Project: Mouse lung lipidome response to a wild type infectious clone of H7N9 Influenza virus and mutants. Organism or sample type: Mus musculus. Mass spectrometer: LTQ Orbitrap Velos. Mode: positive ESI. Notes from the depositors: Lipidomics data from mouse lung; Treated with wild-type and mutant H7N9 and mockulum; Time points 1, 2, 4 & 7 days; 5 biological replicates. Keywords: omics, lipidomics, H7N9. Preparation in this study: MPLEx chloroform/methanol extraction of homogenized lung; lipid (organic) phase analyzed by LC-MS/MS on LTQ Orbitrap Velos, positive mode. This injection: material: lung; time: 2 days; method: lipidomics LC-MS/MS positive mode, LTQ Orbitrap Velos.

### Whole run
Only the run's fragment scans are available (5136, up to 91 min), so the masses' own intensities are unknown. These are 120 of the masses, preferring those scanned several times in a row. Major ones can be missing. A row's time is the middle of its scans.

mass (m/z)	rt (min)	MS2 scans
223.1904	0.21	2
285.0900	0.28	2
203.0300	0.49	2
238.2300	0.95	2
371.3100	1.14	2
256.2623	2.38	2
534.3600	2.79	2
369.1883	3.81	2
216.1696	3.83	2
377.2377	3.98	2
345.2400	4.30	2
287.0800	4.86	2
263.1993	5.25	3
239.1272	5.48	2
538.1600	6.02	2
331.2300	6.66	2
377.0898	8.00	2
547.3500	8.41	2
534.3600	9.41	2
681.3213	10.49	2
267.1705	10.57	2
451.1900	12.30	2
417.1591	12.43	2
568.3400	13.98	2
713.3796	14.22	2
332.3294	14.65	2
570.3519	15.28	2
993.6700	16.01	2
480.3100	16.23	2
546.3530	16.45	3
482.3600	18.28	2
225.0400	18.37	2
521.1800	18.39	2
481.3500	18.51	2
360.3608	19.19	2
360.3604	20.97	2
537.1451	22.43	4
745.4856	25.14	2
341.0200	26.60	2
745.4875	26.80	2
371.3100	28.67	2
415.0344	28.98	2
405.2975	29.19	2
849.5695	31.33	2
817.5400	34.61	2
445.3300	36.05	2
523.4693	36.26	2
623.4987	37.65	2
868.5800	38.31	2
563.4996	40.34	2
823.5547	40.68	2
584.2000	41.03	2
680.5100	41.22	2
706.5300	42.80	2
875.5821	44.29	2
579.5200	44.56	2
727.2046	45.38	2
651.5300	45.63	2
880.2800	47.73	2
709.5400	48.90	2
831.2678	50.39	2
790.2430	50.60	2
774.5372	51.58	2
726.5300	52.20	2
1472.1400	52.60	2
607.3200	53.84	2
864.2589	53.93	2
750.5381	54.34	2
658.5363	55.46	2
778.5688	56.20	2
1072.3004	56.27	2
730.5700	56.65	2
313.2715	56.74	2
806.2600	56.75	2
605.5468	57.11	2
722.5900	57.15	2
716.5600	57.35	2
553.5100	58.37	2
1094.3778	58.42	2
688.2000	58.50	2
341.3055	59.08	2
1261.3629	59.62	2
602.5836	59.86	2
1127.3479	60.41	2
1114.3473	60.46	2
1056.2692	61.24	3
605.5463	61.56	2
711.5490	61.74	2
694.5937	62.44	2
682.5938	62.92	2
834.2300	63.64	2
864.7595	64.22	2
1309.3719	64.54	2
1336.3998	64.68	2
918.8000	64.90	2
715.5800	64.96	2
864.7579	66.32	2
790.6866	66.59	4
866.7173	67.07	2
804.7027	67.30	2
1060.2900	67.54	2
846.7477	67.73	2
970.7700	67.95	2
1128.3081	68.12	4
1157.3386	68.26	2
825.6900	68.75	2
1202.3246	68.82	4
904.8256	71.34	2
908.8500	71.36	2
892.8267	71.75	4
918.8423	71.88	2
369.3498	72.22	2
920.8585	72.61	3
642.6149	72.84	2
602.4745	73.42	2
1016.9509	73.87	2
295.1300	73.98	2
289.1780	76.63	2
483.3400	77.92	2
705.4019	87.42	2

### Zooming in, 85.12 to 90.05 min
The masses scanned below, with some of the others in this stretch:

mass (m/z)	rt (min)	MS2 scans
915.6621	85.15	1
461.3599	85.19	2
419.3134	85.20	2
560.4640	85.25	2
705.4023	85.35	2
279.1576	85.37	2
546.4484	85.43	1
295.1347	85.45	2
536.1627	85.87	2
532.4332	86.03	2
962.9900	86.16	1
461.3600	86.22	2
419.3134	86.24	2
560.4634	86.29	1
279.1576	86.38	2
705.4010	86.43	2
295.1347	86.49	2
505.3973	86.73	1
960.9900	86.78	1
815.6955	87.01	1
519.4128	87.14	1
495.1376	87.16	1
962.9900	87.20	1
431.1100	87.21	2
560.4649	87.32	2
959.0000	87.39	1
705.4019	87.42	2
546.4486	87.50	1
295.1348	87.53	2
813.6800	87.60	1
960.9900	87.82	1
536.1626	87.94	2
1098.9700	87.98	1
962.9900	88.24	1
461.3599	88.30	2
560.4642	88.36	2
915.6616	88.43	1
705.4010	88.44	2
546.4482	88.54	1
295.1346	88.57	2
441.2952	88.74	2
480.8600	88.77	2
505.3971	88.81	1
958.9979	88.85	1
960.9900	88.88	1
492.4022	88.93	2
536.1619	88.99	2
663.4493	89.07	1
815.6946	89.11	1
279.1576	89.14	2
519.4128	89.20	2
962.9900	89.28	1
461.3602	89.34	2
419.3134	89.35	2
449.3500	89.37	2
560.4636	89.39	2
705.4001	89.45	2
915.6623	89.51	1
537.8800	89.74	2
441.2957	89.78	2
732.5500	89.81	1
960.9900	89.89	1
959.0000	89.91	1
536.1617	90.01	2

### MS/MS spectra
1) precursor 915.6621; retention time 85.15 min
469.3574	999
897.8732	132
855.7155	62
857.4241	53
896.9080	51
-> Tentative composition C56H92NaO8+. This scan alone may not settle the call. Much of the strong signal is not assigned to this ion.

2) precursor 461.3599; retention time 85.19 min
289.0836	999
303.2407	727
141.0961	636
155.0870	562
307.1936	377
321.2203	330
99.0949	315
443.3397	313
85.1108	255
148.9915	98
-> The ion is C29H49O4+. This scan alone may not settle the call. Much of the strong signal is not assigned to this ion.

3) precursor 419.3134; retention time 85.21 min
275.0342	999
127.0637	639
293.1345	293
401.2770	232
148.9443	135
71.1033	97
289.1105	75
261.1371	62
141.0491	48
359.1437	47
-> Tentative composition C26H43O4+. This scan alone may not settle the call. Much of the strong signal is not assigned to this ion.

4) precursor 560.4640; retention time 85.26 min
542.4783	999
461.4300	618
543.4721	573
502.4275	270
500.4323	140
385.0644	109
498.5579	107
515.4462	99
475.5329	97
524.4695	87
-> Tentative composition C35H62NO4+. This scan alone may not settle the call. Much of the strong signal is not assigned to this ion.

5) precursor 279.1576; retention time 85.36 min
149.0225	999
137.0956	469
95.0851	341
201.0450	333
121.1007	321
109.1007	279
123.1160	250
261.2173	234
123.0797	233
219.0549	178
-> C16H23O4+; most likely C16H22O4 as [M+H]+. No structure assigned. Likely class: Benzene and substituted derivatives.
Peak assignments:
95.0851: C7H11+ loss of C9H12O4
109.1007: C8H13+ loss of C8H10O4
121.1007: C9H13+ loss of C7H10O4
123.0797: C8H11O+ loss of C8H12O3
123.1160: C9H15+ loss of C7H8O4
137.0956: C9H13O+ loss of C7H10O3
149.0225: C8H5O3+ loss of C8H18O

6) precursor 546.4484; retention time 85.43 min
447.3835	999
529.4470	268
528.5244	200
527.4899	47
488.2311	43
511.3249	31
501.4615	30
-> Tentative composition C34H60NO4+.
Peak assignments:
447.3835: C32H49N+•
529.4470: C34H59NO3+•

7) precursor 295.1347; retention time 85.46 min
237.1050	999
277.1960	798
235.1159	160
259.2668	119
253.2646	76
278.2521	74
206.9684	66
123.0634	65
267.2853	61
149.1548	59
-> Likely siloxane background ion. This scan alone may not settle the call.

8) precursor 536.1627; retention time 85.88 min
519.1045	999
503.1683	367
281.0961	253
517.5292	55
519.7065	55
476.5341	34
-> Likely siloxane background ion. This scan alone may not settle the call.

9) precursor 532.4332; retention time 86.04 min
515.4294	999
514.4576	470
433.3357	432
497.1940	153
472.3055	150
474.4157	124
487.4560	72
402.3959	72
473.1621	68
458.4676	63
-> Tentative composition C33H58NO4+.

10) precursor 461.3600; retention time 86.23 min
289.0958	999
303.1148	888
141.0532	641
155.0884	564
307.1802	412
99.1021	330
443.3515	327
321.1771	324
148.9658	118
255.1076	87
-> The ion is C29H49O4+. This scan alone may not settle the call. Much of the strong signal is not assigned to this ion.

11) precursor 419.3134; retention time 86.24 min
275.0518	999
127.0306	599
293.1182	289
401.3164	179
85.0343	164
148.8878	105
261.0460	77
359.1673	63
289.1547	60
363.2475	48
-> Tentative composition C26H43O4+. This scan alone may not settle the call. Much of the strong signal is not assigned to this ion.

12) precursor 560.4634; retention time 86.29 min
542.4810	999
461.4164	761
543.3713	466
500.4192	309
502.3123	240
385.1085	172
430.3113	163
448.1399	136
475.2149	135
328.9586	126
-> Tentative composition C35H62NO4+. This scan alone may not settle the call.

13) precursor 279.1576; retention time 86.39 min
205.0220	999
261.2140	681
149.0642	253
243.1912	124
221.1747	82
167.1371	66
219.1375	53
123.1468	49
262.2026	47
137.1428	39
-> The ion is C16H23O4+. This scan alone may not settle the call. Much of the strong signal is not assigned to this ion.

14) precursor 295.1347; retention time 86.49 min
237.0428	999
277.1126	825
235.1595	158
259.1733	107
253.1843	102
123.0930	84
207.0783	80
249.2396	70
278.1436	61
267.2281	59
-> Likely siloxane background ion. This scan alone may not settle the call.

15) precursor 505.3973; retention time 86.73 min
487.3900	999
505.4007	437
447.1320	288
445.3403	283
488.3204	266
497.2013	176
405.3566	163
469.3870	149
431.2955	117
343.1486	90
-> Tentative composition C30H53N2O4+. This scan alone may not settle the call.

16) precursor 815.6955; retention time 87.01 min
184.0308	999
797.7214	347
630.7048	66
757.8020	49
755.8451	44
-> A weak lead: SM 42:1;O2, C47H95N2O6P, [M+H]+. This scan alone may not settle the call.

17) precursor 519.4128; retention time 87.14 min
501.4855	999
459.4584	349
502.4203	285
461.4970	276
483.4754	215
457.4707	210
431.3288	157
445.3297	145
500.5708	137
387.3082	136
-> Tentative composition C31H55N2O4+. This scan alone may not settle the call. Much of the strong signal is not assigned to this ion.

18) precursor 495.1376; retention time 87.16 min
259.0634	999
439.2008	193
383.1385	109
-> Ranked ion formulas (unconfirmed): C20H28N2NaO9S+, score 0.23.

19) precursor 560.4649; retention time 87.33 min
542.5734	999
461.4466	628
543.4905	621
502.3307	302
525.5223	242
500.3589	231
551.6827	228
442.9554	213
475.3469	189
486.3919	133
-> Tentative composition C35H62NO4+. This scan alone may not settle the call. Much of the strong signal is not assigned to this ion.

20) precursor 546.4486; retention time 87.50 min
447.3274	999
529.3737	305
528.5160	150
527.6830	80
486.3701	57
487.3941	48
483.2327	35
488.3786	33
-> Tentative composition C34H60NO4+. This scan alone may not settle the call. Much of the strong signal is not assigned to this ion.

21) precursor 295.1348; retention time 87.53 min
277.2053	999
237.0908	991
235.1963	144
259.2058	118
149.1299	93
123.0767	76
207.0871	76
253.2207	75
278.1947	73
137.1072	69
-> Likely siloxane background ion. This scan alone may not settle the call.

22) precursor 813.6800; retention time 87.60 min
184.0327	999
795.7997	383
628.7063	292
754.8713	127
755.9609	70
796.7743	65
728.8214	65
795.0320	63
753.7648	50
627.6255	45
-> Tentative composition C47H94N2O6P+. This scan alone may not settle the call.

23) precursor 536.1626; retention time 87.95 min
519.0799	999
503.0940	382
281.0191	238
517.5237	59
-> Likely siloxane background ion. This scan alone may not settle the call.

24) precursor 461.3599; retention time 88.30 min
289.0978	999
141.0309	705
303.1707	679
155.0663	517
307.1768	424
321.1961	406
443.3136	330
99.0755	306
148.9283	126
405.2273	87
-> The ion is C29H49O4+. This scan alone may not settle the call. Much of the strong signal is not assigned to this ion.

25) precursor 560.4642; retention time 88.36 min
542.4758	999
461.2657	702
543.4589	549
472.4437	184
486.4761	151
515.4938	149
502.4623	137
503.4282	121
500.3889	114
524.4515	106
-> Tentative composition C35H62NO4+. This scan alone may not settle the call. Much of the strong signal is not assigned to this ion.

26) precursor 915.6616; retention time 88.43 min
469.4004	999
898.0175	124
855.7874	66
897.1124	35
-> Tentative composition C56H92NaO8+.

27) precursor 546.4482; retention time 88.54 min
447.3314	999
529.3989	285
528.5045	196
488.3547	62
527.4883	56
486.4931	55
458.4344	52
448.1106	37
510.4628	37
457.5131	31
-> Tentative composition C34H60NO4+. This scan alone may not settle the call.
Peak assignments:
447.3314: C27H45NO4+•
458.4344: C31H56NO+ loss of C3H4O3

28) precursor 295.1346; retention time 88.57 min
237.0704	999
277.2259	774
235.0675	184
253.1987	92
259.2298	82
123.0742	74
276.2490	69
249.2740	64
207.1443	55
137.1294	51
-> Likely siloxane background ion. This scan alone may not settle the call.

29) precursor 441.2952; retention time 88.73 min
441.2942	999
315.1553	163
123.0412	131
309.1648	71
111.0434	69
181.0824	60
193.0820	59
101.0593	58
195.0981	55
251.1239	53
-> Tentative composition C26H42NaO4+. Likely class: Benzene and substituted derivatives.
Ranked candidates for C26H42O4 [M+Na]+:
Diisononyl phthalate, CC(C)CCCCCCOC(=O)c1ccccc1C(=O)OCCCCCCC(C)C: 28%
something else: 72%
Peak assignments:
101.0593: C5H9O2+
111.0434: C6H7O2+
123.0412: C5H8NaO2+
181.0824: C8H14NaO3+
193.0820: C9H14NaO3+
195.0981: C9H16NaO3+
251.1239: C12H20NaO4+ loss of C14H22
315.1553: C17H24NaO4+ loss of C9H18
441.2942: precursor

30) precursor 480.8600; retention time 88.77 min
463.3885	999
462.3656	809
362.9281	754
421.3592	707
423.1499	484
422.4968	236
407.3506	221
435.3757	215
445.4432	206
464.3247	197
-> Likely inorganic or metal-containing ion. This scan alone may not settle the call.

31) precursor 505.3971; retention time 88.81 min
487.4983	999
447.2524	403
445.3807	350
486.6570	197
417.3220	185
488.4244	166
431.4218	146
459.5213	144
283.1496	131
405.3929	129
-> Tentative composition C30H53N2O4+. This scan alone may not settle the call. Much of the strong signal is not assigned to this ion.

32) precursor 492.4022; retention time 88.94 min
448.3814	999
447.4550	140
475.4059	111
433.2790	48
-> Tentative composition C30H54NO4+. This scan alone may not settle the call.

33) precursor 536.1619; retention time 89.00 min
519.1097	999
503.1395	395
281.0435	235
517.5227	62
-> Likely siloxane background ion. This scan alone may not settle the call.

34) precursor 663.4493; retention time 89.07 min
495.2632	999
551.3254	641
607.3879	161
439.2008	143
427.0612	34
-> [M+H]+ of C42H63O4P, probably Tris(2,4-di-tert-butylphenyl)phosphate, CC(C)(C)c1ccc(OP(=O)(Oc2ccc(C(C)(C)C)cc2C(C)(C)C)Oc2ccc(C(C)(C)C)cc2C(C)(C)C)c(C(C)(C)C)c1. Likely class: Organic phosphoric acids and derivatives.
Ranked candidates for C42H63O4P [M+H]+:
Tris(2,4-di-tert-butylphenyl)phosphate, CC(C)(C)c1ccc(OP(=O)(Oc2ccc(C(C)(C)C)cc2C(C)(C)C)Oc2ccc(C(C)(C)C)cc2C(C)(C)C)c(C(C)(C)C)c1: 80%
tris(3,5-ditert-butylphenyl) phosphate, CC(C)(C)c1cc(OP(=O)(Oc2cc(C(C)(C)C)cc(C(C)(C)C)c2)Oc2cc(C(C)(C)C)cc(C(C)(C)C)c2)cc(C(C)(C)C)c1: 4%
something else: 16%
Peak assignments:
439.2008: C26H32O4P+
495.2632: C30H40O4P+ loss of C12H24
551.3254: C34H48O4P+ loss of C8H16
607.3879: C38H56O4P+ loss of C4H8

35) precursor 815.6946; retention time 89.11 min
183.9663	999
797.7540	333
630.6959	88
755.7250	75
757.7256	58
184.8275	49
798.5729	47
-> Tentative composition C47H96N2O6P+.

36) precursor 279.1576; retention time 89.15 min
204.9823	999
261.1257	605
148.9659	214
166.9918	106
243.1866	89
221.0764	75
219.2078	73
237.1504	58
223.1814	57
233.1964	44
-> The ion is C16H23O4+. This scan alone may not settle the call. Much of the strong signal is not assigned to this ion.

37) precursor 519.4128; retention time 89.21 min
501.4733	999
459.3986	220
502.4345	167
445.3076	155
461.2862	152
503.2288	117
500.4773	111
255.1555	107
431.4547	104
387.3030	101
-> Tentative composition C31H55N2O4+. This scan alone may not settle the call. Much of the strong signal is not assigned to this ion.

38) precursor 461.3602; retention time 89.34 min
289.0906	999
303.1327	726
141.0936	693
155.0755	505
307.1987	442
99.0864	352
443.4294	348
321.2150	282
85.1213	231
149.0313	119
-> Tentative composition C29H49O4+. This scan alone may not settle the call. Much of the strong signal is not assigned to this ion.

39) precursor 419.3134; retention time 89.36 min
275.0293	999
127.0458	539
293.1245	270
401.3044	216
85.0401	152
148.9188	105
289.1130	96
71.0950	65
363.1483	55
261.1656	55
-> Tentative composition C26H43O4+. Much of the strong signal is not assigned to this ion.

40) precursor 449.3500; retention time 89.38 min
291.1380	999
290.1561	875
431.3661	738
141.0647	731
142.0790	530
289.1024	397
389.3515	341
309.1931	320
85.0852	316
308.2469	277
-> Fragments with one fitting formula: 141.0647 C6H9N2O2+.

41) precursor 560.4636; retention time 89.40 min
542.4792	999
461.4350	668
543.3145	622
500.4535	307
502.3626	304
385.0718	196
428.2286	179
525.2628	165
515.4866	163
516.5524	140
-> Tentative composition C35H62NO4+. This scan alone may not settle the call. Much of the strong signal is not assigned to this ion.

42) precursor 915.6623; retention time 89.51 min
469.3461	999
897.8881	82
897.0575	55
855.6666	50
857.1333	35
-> Tentative composition C56H92NaO8+.

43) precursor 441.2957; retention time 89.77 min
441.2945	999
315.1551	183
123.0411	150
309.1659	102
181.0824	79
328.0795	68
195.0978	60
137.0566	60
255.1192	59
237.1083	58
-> Tentative composition C26H42NaO4+. This scan alone may not settle the call.
Ranked candidates for C26H42O4 [M+Na]+:
Diisononyl phthalate, CC(C)CCCCCCOC(=O)c1ccccc1C(=O)OCCCCCCC(C)C: 20%
Bis(3,5,5-trimethylhexyl) phthalate, CC(CCOC(=O)c1ccccc1C(=O)OCCC(C)CC(C)(C)C)CC(C)(C)C: 4%
bis(2-ethylheptyl) benzene-1,2-dicarboxylate, CCCCCC(CC)COC(=O)c1ccccc1C(=O)OCC(CC)CCCCC: 3%
something else: 73%
Peak assignments:
123.0411: C5H8NaO2+
137.0566: C6H10NaO2+
181.0824: C8H14NaO3+
195.0978: C9H16NaO3+
237.1083: C11H18NaO4+
315.1551: C17H24NaO4+ loss of C9H18
441.2945: precursor

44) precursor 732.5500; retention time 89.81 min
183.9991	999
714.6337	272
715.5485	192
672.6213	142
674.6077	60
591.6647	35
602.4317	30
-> Tentative composition C40H79NO8P+. Likely class: Glycerophospholipids.
Peak assignments:
183.9991: C3H7NO6P+

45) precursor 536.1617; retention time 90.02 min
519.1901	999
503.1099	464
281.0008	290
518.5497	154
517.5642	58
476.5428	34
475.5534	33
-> Likely siloxane background ion. This scan alone may not settle the call.

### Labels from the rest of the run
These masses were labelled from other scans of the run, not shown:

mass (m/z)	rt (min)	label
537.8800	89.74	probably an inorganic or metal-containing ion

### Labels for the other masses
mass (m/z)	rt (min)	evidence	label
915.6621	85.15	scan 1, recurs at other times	tentatively C56H92NaO8+ (the spectrum may be mixed) (perhaps background, or a peak's tail)
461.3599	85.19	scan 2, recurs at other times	probably C29H49O4+ (the spectrum may be mixed) (perhaps background, or a peak's tail)
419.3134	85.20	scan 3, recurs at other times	tentatively C26H43O4+ (the spectrum may be mixed) (perhaps background, or a peak's tail)
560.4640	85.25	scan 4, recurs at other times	tentatively C35H62NO4+ (the spectrum may be mixed) (perhaps background, or a peak's tail)
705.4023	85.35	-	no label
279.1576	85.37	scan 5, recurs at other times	probably C16H22O4 [M+H]+ (perhaps background, or a peak's tail)
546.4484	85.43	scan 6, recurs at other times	tentatively C34H60NO4+ (perhaps background, or a peak's tail)
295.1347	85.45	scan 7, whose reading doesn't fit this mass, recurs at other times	no label (perhaps background, or a peak's tail)
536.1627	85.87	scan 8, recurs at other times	probably a siloxane background ion (perhaps background, or a peak's tail)
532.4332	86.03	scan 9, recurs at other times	tentatively C33H58NO4+ (perhaps background, or a peak's tail)
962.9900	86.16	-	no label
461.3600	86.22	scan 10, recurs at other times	probably C29H49O4+ (the spectrum may be mixed) (perhaps background, or a peak's tail)
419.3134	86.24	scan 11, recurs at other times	tentatively C26H43O4+ (the spectrum may be mixed) (perhaps background, or a peak's tail)
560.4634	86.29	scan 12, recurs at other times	tentatively C35H62NO4+ (perhaps background, or a peak's tail)
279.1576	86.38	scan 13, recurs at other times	probably C16H23O4+ (the spectrum may be mixed) (perhaps background, or a peak's tail)
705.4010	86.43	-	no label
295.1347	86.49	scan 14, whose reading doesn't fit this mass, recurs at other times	no label (perhaps background, or a peak's tail)
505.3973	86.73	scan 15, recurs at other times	tentatively C30H53N2O4+ (perhaps background, or a peak's tail)
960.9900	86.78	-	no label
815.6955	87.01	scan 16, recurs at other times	tentatively SM 42:1;O2, C47H95N2O6P [M+H]+ (perhaps background, or a peak's tail)
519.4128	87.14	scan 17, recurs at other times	tentatively C31H55N2O4+ (the spectrum may be mixed) (perhaps background, or a peak's tail)
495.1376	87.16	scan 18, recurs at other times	no label (perhaps background, or a peak's tail)
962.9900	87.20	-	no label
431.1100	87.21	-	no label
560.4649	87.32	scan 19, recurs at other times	tentatively C35H62NO4+ (the spectrum may be mixed) (perhaps background, or a peak's tail)
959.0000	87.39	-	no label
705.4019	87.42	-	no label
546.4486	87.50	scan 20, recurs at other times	tentatively C34H60NO4+ (the spectrum may be mixed) (perhaps background, or a peak's tail)
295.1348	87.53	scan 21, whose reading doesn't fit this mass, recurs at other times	no label (perhaps background, or a peak's tail)
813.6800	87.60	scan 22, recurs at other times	tentatively C47H94N2O6P+ (perhaps background, or a peak's tail)
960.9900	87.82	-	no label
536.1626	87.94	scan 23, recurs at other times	probably a siloxane background ion (perhaps background, or a peak's tail)
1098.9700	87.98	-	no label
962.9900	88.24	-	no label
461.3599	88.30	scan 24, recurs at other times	probably C29H49O4+ (the spectrum may be mixed) (perhaps background, or a peak's tail)
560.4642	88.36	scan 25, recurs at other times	tentatively C35H62NO4+ (the spectrum may be mixed) (perhaps background, or a peak's tail)
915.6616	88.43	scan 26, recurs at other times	tentatively C56H92NaO8+ (perhaps background, or a peak's tail)
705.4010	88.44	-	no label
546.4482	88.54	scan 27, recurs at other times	tentatively C34H60NO4+ (perhaps background, or a peak's tail)
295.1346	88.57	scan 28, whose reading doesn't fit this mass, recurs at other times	no label (perhaps background, or a peak's tail)
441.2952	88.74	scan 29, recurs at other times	tentatively C26H42NaO4+ (perhaps background, or a peak's tail)
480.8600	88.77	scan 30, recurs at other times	probably an inorganic or metal-containing ion (perhaps background, or a peak's tail)
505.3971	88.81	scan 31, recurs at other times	tentatively C30H53N2O4+ (the spectrum may be mixed) (perhaps background, or a peak's tail)
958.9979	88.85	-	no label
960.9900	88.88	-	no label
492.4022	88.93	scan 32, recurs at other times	tentatively C30H54NO4+ (perhaps background, or a peak's tail)
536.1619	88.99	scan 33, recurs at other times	probably a siloxane background ion (perhaps background, or a peak's tail)
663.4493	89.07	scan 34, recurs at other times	likely Tris(2,4-di-tert-butylphenyl)phosphate, C42H63O4P [M+H]+, usually a lab contaminant (perhaps background, or a peak's tail)
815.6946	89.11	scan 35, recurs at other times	tentatively C47H96N2O6P+ (perhaps background, or a peak's tail)
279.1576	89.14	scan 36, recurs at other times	probably C16H23O4+ (the spectrum may be mixed) (perhaps background, or a peak's tail)
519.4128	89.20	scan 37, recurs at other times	tentatively C31H55N2O4+ (the spectrum may be mixed) (perhaps background, or a peak's tail)
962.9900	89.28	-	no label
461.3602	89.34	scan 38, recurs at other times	tentatively C29H49O4+ (the spectrum may be mixed) (perhaps background, or a peak's tail)
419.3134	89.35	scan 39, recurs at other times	tentatively C26H43O4+ (the spectrum may be mixed) (perhaps background, or a peak's tail)
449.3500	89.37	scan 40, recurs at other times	no label (perhaps background, or a peak's tail)
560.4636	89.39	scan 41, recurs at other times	tentatively C35H62NO4+ (the spectrum may be mixed) (perhaps background, or a peak's tail)
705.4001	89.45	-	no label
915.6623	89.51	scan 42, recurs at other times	tentatively C56H92NaO8+ (perhaps background, or a peak's tail)
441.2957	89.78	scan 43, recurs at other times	tentatively C26H42NaO4+ (perhaps background, or a peak's tail)
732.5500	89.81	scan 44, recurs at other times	tentatively C40H79NO8P+ (perhaps background, or a peak's tail)
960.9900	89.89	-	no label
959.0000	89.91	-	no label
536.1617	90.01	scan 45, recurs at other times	probably a siloxane background ion (perhaps background, or a peak's tail)